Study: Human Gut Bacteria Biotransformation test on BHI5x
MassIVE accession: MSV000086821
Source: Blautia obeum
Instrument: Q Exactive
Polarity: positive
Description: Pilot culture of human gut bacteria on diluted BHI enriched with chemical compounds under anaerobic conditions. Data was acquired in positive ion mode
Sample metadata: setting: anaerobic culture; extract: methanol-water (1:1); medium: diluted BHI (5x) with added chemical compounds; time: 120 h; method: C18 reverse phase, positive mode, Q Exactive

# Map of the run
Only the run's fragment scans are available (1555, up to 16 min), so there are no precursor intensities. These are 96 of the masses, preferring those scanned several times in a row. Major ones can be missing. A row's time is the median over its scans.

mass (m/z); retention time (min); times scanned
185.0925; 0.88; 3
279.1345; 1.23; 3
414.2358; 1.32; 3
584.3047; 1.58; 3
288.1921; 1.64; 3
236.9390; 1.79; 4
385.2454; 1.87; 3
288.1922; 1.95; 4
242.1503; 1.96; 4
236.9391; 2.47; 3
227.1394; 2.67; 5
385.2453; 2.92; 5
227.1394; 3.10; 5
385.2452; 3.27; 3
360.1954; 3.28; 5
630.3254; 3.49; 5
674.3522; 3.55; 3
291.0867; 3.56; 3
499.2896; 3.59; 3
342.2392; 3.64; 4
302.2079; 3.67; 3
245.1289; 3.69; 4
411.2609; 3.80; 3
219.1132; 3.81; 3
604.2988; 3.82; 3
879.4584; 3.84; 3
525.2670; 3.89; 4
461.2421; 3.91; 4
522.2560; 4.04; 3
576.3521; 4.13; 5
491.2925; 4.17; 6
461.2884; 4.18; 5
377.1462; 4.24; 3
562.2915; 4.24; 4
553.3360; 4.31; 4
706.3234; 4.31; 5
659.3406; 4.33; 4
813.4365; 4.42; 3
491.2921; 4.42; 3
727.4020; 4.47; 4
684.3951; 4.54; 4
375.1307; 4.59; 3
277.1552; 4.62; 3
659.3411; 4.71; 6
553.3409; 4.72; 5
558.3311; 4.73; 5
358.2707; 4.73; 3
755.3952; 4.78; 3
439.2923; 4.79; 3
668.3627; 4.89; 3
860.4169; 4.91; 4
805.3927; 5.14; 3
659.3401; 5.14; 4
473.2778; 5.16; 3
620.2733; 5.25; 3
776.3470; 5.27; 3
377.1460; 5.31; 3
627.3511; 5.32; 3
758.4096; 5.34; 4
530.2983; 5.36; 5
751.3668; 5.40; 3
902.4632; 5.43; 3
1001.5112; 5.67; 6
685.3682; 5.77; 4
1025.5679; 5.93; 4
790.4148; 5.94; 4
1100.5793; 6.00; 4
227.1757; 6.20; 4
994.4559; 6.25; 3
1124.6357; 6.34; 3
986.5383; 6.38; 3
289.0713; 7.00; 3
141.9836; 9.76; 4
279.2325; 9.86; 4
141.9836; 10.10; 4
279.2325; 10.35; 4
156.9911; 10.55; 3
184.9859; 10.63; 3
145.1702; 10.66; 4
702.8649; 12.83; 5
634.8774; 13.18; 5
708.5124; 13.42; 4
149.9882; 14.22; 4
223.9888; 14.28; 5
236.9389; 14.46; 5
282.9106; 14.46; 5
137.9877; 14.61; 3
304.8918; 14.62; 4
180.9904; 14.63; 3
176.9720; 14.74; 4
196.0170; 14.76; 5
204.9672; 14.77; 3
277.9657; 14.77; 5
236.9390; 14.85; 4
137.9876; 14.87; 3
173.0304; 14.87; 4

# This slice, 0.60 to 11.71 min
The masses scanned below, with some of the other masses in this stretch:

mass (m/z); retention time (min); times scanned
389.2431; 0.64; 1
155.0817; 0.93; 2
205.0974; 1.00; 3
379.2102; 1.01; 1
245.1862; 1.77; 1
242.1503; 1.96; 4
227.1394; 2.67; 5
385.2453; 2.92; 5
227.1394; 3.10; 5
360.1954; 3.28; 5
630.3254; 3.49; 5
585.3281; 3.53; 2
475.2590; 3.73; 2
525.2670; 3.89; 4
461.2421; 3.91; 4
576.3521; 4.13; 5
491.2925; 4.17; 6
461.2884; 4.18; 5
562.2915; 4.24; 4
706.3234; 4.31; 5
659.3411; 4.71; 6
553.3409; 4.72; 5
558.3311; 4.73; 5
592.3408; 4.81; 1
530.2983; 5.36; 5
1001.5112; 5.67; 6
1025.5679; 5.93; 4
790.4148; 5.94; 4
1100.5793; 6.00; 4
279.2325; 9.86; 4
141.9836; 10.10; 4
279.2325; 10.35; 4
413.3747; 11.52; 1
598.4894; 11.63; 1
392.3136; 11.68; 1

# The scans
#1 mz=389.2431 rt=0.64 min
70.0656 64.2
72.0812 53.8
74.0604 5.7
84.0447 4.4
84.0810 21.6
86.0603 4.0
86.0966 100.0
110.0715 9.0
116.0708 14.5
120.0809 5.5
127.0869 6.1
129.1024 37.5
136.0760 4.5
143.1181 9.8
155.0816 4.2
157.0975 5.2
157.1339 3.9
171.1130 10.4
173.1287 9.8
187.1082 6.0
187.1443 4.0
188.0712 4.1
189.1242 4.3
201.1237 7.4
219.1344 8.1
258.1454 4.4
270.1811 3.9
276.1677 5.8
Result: Formula candidates: C22H33N2O4+, score 0.75. If right, neutral C22H32N2O4, [M+H]+. Under C22H33N2O4+: fragments: 219.1344 C9H19N2O4+, 201.1237 C9H17N2O3+, 189.1242 C8H17N2O3+, 188.0712 C11H10NO2+, 187.1082 C8H15N2O3+, 173.1287 C8H17N2O2+, 171.1130 C8H15N2O2+, 157.0975 C7H13N2O2+, 155.0816 C7H11N2O2+, 143.1181 C7H15N2O+, 136.0760 C8H10NO+, 129.1024 C6H13N2O+, 127.0869 C6H11N2O+, 120.0809 C8H10N+, 116.0708 C5H10NO2+, 86.0966 C5H12N+, 86.0603 C4H8NO+, 84.0810 C5H10N+, 84.0447 C4H6NO+, 74.0604 C3H8NO+, 72.0812 C4H10N+, 70.0656 C4H8N+.

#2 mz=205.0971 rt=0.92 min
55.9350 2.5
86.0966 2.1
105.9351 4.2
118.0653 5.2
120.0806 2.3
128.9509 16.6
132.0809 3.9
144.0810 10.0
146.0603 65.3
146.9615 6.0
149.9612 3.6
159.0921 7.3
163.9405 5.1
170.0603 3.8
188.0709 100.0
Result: Tryptophan, C11H12N2O2, [M+H]+, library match (level 2). SMILES NC(Cc1c[nH]c2ccccc12)C(=O)O The spectrum does not separate it from O=C(O)CNCc1c[nH]c2ccccc12.
Assigned peaks:
- 118.0653 C8H8N+ (loss of C3H5NO2)
- 132.0809 C9H10N+ (loss of C2H3NO2)
- 144.0810 C10H10N+ (loss of CH3NO2)
- 146.0603 C9H8NO+ (loss of C2H5NO)
- 159.0921 C10H11N2+ (loss of CH2O2)
- 170.0603 C11H8NO+ (loss of H2O + NH3)
- 188.0709 C11H10NO2+ (loss of NH3)

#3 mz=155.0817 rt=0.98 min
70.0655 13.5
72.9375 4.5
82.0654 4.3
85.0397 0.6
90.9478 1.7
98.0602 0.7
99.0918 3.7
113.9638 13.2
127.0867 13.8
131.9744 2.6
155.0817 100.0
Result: Cyclo-prolylglycine, O=C1NCC(=O)N2CCCC12 or a close isomer (C7H10N2O2, [M+H]+). Class: Carboxylic acids and derivatives.
Assigned peaks:
- 70.0655 C4H8N+ (loss of C3H3NO2)
- 82.0654 C5H8N+ (loss of C2H3NO2)
- 85.0397 C3H5N2O+ (loss of C4H6O)
- 98.0602 C5H8NO+ (loss of C2H3NO)
- 99.0918 C5H11N2+ (loss of C2O2)
- 127.0867 C6H11N2O+ (loss of CO)
- 155.0817 C7H11N2O2+ precursor

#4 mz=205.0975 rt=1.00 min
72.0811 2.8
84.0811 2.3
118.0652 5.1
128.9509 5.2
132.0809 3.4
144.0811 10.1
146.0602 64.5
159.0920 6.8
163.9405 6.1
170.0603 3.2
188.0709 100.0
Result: Level 2: Tryptophan | C11H12N2O2 | [M+H]+ | NC(Cc1c[nH]c2ccccc12)C(=O)O The isomer O=C(O)CNCc1c[nH]c2ccccc12 fits about as well.
Assigned peaks:
- 118.0652 C8H8N+ (loss of C3H5NO2)
- 132.0809 C9H10N+ (loss of C2H3NO2)
- 144.0811 C10H10N+ (loss of CH3NO2)
- 146.0602 C9H8NO+ (loss of C2H5NO)
- 159.0920 C10H11N2+ (loss of CH2O2)
- 170.0603 C11H8NO+ (loss of H2O + NH3)
- 188.0709 C11H10NO2+ (loss of NH3)

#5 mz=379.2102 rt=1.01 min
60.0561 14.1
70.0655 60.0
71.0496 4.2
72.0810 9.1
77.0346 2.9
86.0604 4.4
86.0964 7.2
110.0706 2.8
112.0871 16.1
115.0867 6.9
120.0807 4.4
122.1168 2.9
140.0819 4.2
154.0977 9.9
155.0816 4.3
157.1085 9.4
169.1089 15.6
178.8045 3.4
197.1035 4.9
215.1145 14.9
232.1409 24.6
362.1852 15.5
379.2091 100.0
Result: [M+H]+ of C17H26N6O4; a weak lead is Arg-Gly-Phe, NC(N)=NCCCC(N)C(=O)NCC(=O)NC(Cc1ccccc1)C(=O)O or something close to it. Class: Polypeptides.
Assigned peaks:
- 70.0655 C4H8N+
- 71.0496 C4H7O+
- 72.0810 C4H10N+
- 86.0604 C4H8NO+
- 86.0964 C5H12N+
- 110.0706 C5H8N3+
- 112.0871 C5H10N3+
- 115.0867 C5H11N2O+
- 120.0807 C8H10N+
- 140.0819 C6H10N3O+
- 154.0977 C7H12N3O+
- 155.0816 C7H11N2O2+
- 157.1085 C6H13N4O+
- 169.1089 C7H13N4O+
- 197.1035 C8H13N4O2+ (loss of C9H14N2O2)
- 215.1145 C8H15N4O3+ (loss of C9H12N2O)
- 232.1409 C8H18N5O3+ (loss of C9H9NO)
- 379.2091 C17H27N6O4+ precursor

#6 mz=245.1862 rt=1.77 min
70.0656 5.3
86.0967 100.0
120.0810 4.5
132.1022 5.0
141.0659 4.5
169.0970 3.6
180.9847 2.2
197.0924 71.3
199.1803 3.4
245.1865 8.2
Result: C12H25N2O3+; most likely C12H24N2O3 as [M+H]+. No structure assigned. Class: Carboxylic acids and derivatives.
Structure candidates for C12H24N2O3 [M+H]+, most likely first:
- Leucylleucine, CC(C)CC(N)C(=O)NC(CC(C)C)C(=O)O 0.23
- H-Leu-Ile-OH, CCC(C)C(NC(=O)C(N)CC(C)C)C(=O)O 0.13
- H-Ile-Leu-OH, CCC(C)C(N)C(=O)NC(CC(C)C)C(=O)O 0.06
- none of these 0.58
Assigned peaks:
- 70.0656 C4H8N+ (loss of C8H17NO3)
- 86.0967 C5H12N+ (loss of C7H13NO3)
- 120.0810 C8H10N+
- 132.1022 C6H14NO2+ (loss of C6H11NO)
- 245.1865 C12H25N2O3+ precursor

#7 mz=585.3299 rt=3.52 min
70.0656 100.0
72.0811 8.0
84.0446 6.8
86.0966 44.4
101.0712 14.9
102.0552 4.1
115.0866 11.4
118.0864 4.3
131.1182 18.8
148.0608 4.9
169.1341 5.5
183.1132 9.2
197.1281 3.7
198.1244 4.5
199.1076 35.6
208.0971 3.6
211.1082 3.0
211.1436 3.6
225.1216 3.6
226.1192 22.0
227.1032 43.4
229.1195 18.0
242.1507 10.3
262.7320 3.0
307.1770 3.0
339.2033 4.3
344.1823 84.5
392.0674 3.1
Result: By mass alone: 169.1341 C9H17N2O+, 131.1182 C6H15N2O+, 115.0866 C5H11N2O+, 101.0712 C4H9N2O+, 86.0966 C5H12N+, 84.0446 C4H6NO+, 72.0811 C4H10N+, 70.0656 C4H8N+. Formula candidates: C31H45N4O7+, score 0.14.

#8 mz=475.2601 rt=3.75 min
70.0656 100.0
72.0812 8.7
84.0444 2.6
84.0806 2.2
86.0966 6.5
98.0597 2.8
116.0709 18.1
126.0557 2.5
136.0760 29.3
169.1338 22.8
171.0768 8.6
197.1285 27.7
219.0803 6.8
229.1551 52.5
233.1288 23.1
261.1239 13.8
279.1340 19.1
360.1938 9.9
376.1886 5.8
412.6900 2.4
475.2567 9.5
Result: Formula candidates: C29H35N2O4+, score 0.65. If right, neutral C29H34N2O4, [M+H]+. Under C29H35N2O4+: assigned ions: 279.1340 C14H19N2O4+, 261.1239 C14H17N2O3+, 233.1288 C13H17N2O2+, 229.1551 C11H21N2O3+, 219.0803 C16H11O+, 197.1285 C10H17N2O2+, 171.0768 C7H11N2O3+, 169.1338 C9H17N2O+, 136.0760 C8H10NO+, 116.0709 C5H10NO2+, 86.0966 C5H12N+, 72.0812 C4H10N+, 70.0656 C4H8N+.

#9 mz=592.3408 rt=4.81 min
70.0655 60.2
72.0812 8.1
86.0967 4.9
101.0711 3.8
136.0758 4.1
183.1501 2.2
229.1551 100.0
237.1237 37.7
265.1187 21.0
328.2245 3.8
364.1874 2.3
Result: By mass alone: 72.0812 C4H10N+, 70.0655 C4H8N+.

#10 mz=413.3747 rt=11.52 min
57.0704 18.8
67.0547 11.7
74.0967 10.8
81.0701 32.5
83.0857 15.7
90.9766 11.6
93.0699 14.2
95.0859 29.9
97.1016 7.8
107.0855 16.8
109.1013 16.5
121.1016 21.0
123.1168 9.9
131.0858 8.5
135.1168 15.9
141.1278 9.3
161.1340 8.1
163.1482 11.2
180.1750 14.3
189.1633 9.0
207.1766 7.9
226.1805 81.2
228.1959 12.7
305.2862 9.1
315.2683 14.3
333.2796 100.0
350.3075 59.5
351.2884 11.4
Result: By mass alone: 163.1482 C12H19+, 141.1278 C9H17O+, 135.1168 C10H15+, 131.0858 C10H11+, 123.1168 C9H15+, 121.1016 C9H13+, 109.1013 C8H13+, 107.0855 C8H11+, 97.1016 C7H13+, 95.0859 C7H11+, 93.0699 C7H9+, 83.0857 C6H11+, 81.0701 C6H9+, 74.0967 C4H12N+, 67.0547 C5H7+, 57.0704 C4H9+.

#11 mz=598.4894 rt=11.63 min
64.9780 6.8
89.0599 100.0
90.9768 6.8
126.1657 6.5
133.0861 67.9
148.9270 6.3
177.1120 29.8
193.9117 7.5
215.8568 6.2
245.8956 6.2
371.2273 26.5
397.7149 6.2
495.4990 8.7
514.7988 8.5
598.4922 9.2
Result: C31H68NO9+; most likely C31H64O9 as [M+NH4]+. No structure assigned.
Structure candidates for C31H64O9 [M+NH4]+, most likely first:
- CCCCCCCCCCCCCCCOCCOCCOCCOCCOCCOCCOCCOCCO 0.26
- CCCCCCCCCCCCCC(C)OCCOCCOCCOCCOCCOCCOCCOCCO (in silico) 0.05
- CC(C)CCCC(C)CCCC(C)CCOCCOCCOCCOCCOCCOCCOCCOCCO 0.04
- none of these 0.65
Assigned peaks:
- 371.2273 C16H35O9+
- 598.4922 C31H68NO9+ precursor

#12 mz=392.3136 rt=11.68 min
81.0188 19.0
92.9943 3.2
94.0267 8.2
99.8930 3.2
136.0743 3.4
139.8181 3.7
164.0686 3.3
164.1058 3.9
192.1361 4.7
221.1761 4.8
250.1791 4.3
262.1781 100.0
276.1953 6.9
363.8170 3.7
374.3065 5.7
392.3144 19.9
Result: Unassigned.

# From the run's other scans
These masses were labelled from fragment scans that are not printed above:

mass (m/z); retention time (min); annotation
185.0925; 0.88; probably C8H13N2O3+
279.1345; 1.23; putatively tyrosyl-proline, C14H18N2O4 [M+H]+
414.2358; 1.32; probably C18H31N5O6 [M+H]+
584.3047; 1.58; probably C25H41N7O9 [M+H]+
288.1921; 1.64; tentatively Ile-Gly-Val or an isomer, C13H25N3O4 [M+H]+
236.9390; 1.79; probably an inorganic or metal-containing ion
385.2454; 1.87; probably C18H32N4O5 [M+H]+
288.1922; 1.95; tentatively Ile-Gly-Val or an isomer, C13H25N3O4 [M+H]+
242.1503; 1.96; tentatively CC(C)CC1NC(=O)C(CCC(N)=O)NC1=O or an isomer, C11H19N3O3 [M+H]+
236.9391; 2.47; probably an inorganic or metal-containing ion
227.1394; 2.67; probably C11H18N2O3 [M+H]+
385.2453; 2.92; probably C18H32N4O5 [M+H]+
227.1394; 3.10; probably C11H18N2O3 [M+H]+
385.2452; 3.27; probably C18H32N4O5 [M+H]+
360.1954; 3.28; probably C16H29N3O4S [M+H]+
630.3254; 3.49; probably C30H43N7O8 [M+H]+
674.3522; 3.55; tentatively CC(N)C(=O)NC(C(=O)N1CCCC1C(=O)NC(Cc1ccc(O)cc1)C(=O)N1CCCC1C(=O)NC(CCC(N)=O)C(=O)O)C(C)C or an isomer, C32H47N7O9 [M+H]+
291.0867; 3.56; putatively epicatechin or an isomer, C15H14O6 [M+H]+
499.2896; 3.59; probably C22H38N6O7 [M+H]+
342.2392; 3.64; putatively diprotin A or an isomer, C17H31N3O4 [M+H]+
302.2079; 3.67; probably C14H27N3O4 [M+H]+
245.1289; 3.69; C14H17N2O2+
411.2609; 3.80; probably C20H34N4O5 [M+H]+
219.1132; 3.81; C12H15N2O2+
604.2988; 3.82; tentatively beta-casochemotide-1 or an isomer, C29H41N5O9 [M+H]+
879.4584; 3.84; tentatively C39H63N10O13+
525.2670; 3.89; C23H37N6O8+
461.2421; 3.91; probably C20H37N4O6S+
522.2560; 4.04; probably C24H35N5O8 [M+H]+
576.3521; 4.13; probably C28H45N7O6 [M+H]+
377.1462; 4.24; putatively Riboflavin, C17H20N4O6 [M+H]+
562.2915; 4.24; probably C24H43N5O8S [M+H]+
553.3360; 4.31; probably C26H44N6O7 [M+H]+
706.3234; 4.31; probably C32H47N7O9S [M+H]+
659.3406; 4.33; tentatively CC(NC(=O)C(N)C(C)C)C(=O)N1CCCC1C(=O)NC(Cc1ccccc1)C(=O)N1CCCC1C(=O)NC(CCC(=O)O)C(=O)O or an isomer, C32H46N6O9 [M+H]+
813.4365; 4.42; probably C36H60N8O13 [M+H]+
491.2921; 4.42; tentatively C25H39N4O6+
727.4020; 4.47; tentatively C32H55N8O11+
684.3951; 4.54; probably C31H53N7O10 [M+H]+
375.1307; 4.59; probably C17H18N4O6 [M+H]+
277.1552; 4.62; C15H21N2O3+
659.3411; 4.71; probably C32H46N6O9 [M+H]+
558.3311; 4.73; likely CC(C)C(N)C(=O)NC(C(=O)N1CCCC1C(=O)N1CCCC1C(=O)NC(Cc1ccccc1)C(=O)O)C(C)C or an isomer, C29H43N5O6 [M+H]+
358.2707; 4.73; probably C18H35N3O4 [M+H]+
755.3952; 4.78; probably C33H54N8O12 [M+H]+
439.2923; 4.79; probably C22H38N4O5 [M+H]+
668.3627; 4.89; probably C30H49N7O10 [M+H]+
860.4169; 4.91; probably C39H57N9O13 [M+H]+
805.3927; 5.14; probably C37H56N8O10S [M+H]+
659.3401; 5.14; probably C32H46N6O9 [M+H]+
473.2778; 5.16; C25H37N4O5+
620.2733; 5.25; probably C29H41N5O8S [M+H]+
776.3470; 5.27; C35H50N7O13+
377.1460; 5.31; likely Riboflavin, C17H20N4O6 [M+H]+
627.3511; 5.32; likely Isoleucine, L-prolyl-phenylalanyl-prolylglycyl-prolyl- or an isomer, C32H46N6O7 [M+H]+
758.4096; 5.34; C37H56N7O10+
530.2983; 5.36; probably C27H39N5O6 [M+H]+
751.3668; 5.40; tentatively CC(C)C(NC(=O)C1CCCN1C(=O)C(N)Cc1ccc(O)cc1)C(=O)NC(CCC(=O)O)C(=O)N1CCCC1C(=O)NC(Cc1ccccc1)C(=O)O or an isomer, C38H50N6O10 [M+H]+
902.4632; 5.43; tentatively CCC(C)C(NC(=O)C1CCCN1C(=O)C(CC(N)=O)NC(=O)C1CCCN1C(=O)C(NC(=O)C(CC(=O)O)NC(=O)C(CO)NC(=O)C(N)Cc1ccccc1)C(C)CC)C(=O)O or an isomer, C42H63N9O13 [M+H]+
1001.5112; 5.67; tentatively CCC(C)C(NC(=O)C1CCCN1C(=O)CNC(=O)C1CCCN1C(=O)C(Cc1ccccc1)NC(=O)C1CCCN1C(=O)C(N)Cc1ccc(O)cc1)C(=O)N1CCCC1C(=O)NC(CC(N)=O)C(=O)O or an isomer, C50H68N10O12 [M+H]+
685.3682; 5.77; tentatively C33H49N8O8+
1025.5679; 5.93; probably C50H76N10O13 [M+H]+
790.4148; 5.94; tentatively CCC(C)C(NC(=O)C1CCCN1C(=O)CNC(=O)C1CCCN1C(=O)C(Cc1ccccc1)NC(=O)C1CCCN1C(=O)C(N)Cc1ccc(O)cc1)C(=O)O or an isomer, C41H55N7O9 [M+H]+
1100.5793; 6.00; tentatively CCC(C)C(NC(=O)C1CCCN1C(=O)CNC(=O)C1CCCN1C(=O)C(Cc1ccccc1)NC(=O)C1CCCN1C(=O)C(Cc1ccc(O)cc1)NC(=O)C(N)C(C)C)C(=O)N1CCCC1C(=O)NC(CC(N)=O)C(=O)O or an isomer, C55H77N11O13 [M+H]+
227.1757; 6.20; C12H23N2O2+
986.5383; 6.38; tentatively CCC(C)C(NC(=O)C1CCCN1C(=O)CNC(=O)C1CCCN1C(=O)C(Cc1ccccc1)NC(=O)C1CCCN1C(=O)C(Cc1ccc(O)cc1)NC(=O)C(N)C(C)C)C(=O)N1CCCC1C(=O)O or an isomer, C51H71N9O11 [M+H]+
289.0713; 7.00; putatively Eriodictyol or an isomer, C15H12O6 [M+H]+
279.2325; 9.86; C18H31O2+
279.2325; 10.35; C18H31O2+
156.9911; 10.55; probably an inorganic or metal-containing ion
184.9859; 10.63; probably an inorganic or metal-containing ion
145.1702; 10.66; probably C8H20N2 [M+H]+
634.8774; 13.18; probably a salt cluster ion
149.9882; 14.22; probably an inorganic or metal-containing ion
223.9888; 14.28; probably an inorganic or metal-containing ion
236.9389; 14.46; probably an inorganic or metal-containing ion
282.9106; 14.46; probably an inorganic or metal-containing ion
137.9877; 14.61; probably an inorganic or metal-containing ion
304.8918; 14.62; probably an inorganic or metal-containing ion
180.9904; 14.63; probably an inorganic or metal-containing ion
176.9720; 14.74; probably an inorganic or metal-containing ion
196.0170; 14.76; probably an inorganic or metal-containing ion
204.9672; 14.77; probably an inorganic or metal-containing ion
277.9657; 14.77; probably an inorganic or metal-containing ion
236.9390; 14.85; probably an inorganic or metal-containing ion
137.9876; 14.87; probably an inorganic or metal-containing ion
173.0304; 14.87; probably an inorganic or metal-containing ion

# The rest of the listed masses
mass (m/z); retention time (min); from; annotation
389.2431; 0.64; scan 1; unknown
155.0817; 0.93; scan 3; Cyclo-prolylglycine or an isomer, C7H10N2O2 [M+H]+
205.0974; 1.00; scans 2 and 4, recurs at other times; putatively Tryptophan or an isomer, C11H12N2O2 [M+H]+ (perhaps background, or a peak's tail)
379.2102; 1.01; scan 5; tentatively Arg-Gly-Phe or an isomer, C17H26N6O4 [M+H]+
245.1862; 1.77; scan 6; probably C12H24N2O3 [M+H]+
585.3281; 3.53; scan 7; unknown
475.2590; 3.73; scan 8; unknown
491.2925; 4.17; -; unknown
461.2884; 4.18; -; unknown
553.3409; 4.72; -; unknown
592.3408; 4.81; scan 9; unknown
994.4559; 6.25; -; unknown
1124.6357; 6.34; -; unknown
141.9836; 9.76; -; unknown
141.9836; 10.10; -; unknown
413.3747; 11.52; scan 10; unknown
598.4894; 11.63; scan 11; probably C31H64O9 [M+NH4]+, in a PEG-type series, so probably a contaminant
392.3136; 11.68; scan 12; unknown
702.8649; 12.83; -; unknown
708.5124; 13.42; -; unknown